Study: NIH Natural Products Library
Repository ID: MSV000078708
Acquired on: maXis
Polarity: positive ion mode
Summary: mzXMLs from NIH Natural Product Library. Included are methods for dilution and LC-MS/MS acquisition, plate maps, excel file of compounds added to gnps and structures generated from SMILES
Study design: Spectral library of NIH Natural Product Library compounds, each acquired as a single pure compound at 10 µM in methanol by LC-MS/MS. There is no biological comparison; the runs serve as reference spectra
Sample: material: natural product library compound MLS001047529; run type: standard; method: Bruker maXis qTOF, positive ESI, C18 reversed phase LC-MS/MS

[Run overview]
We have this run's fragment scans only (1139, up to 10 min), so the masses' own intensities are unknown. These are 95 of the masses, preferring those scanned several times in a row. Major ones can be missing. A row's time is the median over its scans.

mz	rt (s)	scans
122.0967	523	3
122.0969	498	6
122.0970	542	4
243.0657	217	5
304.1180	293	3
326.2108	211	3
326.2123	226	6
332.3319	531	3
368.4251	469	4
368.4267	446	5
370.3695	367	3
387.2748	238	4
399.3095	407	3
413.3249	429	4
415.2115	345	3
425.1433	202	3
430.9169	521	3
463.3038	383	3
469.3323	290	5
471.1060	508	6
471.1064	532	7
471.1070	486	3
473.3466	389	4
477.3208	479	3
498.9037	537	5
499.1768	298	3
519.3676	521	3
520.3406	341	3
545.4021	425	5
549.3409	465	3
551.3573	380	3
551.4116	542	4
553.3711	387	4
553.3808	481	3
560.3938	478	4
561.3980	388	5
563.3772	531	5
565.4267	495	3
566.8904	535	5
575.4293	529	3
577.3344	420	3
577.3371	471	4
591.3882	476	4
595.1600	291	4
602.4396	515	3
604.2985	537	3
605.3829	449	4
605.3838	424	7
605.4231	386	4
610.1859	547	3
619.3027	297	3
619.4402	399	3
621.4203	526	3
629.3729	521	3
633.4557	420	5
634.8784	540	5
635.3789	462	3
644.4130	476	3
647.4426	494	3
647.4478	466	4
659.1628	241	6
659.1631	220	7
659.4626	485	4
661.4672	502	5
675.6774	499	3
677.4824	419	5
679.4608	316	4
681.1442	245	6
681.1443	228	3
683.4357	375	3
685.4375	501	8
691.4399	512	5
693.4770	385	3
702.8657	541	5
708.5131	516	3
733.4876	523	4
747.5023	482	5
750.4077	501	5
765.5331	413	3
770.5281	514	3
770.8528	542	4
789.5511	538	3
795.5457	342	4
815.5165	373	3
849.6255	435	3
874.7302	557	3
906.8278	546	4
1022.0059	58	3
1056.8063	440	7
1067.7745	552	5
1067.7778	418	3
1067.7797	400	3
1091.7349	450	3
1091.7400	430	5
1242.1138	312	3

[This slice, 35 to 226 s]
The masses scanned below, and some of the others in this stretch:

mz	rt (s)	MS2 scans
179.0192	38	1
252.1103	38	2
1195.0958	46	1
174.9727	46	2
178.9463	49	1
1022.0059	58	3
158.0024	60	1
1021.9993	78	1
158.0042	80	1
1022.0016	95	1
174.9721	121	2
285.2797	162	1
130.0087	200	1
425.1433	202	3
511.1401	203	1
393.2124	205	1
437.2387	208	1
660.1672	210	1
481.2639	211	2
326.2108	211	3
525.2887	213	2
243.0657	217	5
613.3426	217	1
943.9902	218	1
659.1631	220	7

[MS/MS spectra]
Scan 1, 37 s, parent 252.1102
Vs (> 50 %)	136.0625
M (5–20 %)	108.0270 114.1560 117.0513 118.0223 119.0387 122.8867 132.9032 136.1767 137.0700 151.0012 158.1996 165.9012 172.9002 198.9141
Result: Likely formula C10H13N5O3 ([M+H]+, ion C10H14N5O3+). (p = 0.91).
Candidates for C10H13N5O3 [M+H]+, with the chance of each:
- cordycepin, Nc1ncnc2c1ncn2C1OC(CO)CC1O 13%
- Oxetanocin A, Nc1ncnc2c1ncn2C1OC(CO)C1CO 4%
- 5'-deoxyadenosine, CC1OC(n2cnc3c(N)ncnc32)C(O)C1O 3%
- not listed 80%

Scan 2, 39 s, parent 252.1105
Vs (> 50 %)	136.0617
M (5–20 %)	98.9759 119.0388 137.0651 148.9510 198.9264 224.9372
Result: Likely formula C10H13N5O3 ([M+H]+, ion C10H14N5O3+). A better scan would help confirm this. (p = 0.85).
Candidates for C10H13N5O3 [M+H]+, with the chance of each:
- cordycepin, Nc1ncnc2c1ncn2C1OC(CO)CC1O 11%
- Oxetanocin A, Nc1ncnc2c1ncn2C1OC(CO)C1CO 3%
- 5'-deoxyadenosine, CC1OC(n2cnc3c(N)ncnc32)C(O)C1O 3%
- not listed 83%

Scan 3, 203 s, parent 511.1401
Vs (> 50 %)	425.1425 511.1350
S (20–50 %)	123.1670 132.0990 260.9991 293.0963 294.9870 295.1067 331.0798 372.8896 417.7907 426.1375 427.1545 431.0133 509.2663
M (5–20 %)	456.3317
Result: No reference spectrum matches. No formula scored well. Precursor loses C3H2O3 to 425.1425, C6H12O6 to 331.0798.

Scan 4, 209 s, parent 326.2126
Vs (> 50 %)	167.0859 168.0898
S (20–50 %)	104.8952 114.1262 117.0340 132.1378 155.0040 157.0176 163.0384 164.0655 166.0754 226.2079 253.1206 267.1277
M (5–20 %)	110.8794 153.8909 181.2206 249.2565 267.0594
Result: [M+H]+ of C21H27NO2; best candidate, uncertain: 3-(diethylamino)propyl 2,2-diphenylacetate, CCN(CC)CCCOC(=O)C(c1ccccc1)c1ccccc1. Some main peaks are unassigned, so the spectrum may be mixed.

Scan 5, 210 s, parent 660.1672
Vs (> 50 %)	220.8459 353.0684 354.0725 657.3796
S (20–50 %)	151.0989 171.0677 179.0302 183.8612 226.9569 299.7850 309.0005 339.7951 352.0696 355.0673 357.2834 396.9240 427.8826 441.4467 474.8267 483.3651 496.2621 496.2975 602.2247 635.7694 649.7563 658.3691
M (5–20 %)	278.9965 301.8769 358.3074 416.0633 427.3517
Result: Best ion formula, uncertain: C31H31O16+. What was isolated is the M+1 isotope of that ion.

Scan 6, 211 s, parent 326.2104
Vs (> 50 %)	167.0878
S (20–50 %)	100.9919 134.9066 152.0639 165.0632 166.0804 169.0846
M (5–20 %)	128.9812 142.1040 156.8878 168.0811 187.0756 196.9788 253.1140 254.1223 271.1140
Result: Likely formula C21H27NO2 ([M+H]+, ion C21H28NO2+). Some main peaks are unassigned, so the spectrum may be mixed.

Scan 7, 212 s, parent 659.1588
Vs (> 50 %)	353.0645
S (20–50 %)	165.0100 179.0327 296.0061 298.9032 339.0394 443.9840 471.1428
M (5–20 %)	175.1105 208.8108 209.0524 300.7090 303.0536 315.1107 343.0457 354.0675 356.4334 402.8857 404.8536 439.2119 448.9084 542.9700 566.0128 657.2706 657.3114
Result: Tentatively Rutarensin, COc1cc2cc(Oc3ccc4ccc(=O)oc4c3)c(=O)oc2cc1OC1OC(COC(=O)CC(C)(O)CC(=O)O)C(O)C(O)C1O or a related isomer (C31H30O16, [M+H]+). (p = 0.65).
Candidates for C31H30O16 [M+H]+, with the chance of each:
- Rutarensin, COc1cc2cc(Oc3ccc4ccc(=O)oc4c3)c(=O)oc2cc1OC1OC(COC(=O)CC(C)(O)CC(=O)O)C(O)C(O)C1O 43%
- not listed 57%

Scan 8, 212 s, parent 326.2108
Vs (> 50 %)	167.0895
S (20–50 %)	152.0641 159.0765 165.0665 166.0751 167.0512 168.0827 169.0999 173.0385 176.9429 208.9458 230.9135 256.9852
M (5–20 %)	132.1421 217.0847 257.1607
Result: Likely formula C21H27NO2 ([M+H]+, ion C21H28NO2+). Some main peaks are unassigned, so the spectrum may be mixed.

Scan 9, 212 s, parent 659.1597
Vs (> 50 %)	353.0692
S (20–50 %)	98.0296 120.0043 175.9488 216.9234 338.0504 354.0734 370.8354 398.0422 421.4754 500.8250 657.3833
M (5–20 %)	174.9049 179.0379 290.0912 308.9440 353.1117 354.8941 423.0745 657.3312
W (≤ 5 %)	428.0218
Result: Likely Rutarensin, COc1cc2cc(Oc3ccc4ccc(=O)oc4c3)c(=O)oc2cc1OC1OC(COC(=O)CC(C)(O)CC(=O)O)C(O)C(O)C1O or a close isomer (C31H30O16, [M+H]+). Some main peaks are unassigned, so the spectrum may be mixed.

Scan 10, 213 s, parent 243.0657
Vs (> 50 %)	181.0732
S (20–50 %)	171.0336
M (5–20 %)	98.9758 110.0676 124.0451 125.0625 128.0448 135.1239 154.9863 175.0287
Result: [M+H]+ of C9H11ClN4O2, probably 7-(2-Chloroethyl)theophylline, Cn1c(=O)c2c(ncn2CCCl)n(C)c1=O. (p = 0.74).
Candidates for C9H11ClN4O2 [M+H]+, with the chance of each:
- 7-(2-Chloroethyl)theophylline, Cn1c(=O)c2c(ncn2CCCl)n(C)c1=O 74%
- not listed 26%

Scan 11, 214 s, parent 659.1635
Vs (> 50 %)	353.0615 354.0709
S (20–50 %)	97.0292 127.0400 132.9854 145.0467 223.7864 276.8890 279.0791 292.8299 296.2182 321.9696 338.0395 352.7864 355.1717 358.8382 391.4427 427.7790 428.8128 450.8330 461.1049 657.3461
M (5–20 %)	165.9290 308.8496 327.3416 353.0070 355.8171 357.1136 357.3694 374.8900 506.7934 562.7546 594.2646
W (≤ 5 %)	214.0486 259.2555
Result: Likely Rutarensin, COc1cc2cc(Oc3ccc4ccc(=O)oc4c3)c(=O)oc2cc1OC1OC(COC(=O)CC(C)(O)CC(=O)O)C(O)C(O)C1O or a close isomer (C31H30O16, [M+H]+). Some main peaks are unassigned, so the spectrum may be mixed.

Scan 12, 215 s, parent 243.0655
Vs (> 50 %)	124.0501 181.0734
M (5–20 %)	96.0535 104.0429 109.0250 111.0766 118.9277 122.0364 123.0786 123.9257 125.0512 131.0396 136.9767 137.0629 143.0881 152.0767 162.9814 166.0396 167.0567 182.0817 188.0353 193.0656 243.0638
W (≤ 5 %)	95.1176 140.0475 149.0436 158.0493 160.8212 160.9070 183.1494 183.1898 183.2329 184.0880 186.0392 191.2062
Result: [M+H]+ of C9H11ClN4O2, probably 7-(2-Chloroethyl)theophylline, Cn1c(=O)c2c(ncn2CCCl)n(C)c1=O. (p = 0.83).
Candidates for C9H11ClN4O2 [M+H]+, with the chance of each:
- 7-(2-Chloroethyl)theophylline, Cn1c(=O)c2c(ncn2CCCl)n(C)c1=O 83%
- not listed 17%

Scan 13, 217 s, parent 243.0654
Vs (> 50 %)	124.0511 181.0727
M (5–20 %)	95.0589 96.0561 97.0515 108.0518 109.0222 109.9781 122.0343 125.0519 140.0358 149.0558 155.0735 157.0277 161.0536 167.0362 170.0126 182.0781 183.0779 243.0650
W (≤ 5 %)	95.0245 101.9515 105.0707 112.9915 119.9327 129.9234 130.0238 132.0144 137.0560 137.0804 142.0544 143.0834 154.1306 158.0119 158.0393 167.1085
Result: [M+H]+ of C9H11ClN4O2, probably 7-(2-Chloroethyl)theophylline, Cn1c(=O)c2c(ncn2CCCl)n(C)c1=O. (p = 0.82).
Candidates for C9H11ClN4O2 [M+H]+, with the chance of each:
- 7-(2-Chloroethyl)theophylline, Cn1c(=O)c2c(ncn2CCCl)n(C)c1=O 82%
- not listed 18%

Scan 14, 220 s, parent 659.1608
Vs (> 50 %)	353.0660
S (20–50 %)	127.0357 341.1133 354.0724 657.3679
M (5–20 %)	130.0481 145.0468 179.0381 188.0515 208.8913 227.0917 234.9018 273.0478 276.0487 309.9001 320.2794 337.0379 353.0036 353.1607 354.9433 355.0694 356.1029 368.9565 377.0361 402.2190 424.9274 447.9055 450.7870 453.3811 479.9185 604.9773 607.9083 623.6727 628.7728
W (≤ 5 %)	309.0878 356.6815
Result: Likely Rutarensin, COc1cc2cc(Oc3ccc4ccc(=O)oc4c3)c(=O)oc2cc1OC1OC(COC(=O)CC(C)(O)CC(=O)O)C(O)C(O)C1O or a close isomer (C31H30O16, [M+H]+).

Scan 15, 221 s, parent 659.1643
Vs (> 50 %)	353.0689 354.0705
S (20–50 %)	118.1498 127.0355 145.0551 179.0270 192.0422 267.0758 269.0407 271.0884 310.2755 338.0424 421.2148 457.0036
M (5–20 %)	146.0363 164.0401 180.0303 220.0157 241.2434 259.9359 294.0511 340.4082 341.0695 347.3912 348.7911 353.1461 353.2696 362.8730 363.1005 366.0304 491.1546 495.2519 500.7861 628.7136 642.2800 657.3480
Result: Best ion formula, uncertain: C31H31O16+. A better scan would help confirm this.

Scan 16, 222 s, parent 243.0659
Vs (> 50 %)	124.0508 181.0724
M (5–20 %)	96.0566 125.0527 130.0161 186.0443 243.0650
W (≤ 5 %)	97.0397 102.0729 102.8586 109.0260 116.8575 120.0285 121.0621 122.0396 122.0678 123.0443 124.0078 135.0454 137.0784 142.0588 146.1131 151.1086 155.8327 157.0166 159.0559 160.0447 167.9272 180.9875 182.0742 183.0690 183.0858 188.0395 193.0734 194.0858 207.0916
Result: [M+H]+ of 7-(2-Chloroethyl)theophylline (C9H11ClN4O2); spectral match. Cn1c(=O)c2c(ncn2CCCl)n(C)c1=O

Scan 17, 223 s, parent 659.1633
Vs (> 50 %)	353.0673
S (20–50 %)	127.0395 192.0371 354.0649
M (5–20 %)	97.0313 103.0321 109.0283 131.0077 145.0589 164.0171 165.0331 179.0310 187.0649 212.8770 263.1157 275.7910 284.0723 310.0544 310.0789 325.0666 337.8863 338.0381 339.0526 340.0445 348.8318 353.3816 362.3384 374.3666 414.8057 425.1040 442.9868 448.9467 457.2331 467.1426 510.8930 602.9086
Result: Likely Rutarensin, COc1cc2cc(Oc3ccc4ccc(=O)oc4c3)c(=O)oc2cc1OC1OC(COC(=O)CC(C)(O)CC(=O)O)C(O)C(O)C1O or a close isomer (C31H30O16, [M+H]+). (p = 0.82)

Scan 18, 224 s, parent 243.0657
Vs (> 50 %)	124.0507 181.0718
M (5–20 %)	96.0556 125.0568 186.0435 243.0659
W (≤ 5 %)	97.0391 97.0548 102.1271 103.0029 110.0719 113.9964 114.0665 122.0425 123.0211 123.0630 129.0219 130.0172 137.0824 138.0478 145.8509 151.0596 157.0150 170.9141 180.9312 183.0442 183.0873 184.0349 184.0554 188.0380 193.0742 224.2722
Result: Tentative: 7-(2-Chloroethyl)theophylline (C9H11ClN4O2, [M+H]+), n1(C)c(=O)c2c(ncn2CCCl)n(C)c1=O, or a close isomer.

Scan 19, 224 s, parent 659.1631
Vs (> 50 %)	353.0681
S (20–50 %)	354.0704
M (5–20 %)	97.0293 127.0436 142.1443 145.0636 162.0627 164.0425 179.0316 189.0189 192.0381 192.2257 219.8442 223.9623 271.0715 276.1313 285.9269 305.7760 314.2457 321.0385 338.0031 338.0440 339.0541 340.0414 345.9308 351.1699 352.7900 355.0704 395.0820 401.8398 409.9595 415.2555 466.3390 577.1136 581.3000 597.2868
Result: Likely Rutarensin, COc1cc2cc(Oc3ccc4ccc(=O)oc4c3)c(=O)oc2cc1OC1OC(COC(=O)CC(C)(O)CC(=O)O)C(O)C(O)C1O or a close isomer (C31H30O16, [M+H]+). (p = 0.79)

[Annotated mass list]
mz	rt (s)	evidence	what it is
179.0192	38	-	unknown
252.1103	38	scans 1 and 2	probably C10H13N5O3 [M+H]+
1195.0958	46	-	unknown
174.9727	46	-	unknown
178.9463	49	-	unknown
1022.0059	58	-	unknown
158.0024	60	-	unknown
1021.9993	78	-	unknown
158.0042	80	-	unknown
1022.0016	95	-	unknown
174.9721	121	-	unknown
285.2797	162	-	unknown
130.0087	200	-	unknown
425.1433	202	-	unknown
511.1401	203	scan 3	unknown
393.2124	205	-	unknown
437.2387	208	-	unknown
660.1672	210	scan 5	perhaps an isotope peak of C31H31O16+
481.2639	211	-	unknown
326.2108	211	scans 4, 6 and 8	tentatively 3-(diethylamino)propyl 2,2-diphenylacetate, C21H27NO2 [M+H]+ (the spectrum may be mixed)
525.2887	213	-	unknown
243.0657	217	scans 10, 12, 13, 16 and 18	likely 7-(2-Chloroethyl)theophylline, C9H11ClN4O2 [M+H]+
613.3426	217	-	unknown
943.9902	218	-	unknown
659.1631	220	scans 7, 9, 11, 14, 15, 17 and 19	likely Rutarensin or an isomer, C31H30O16 [M+H]+ (the spectrum may be mixed)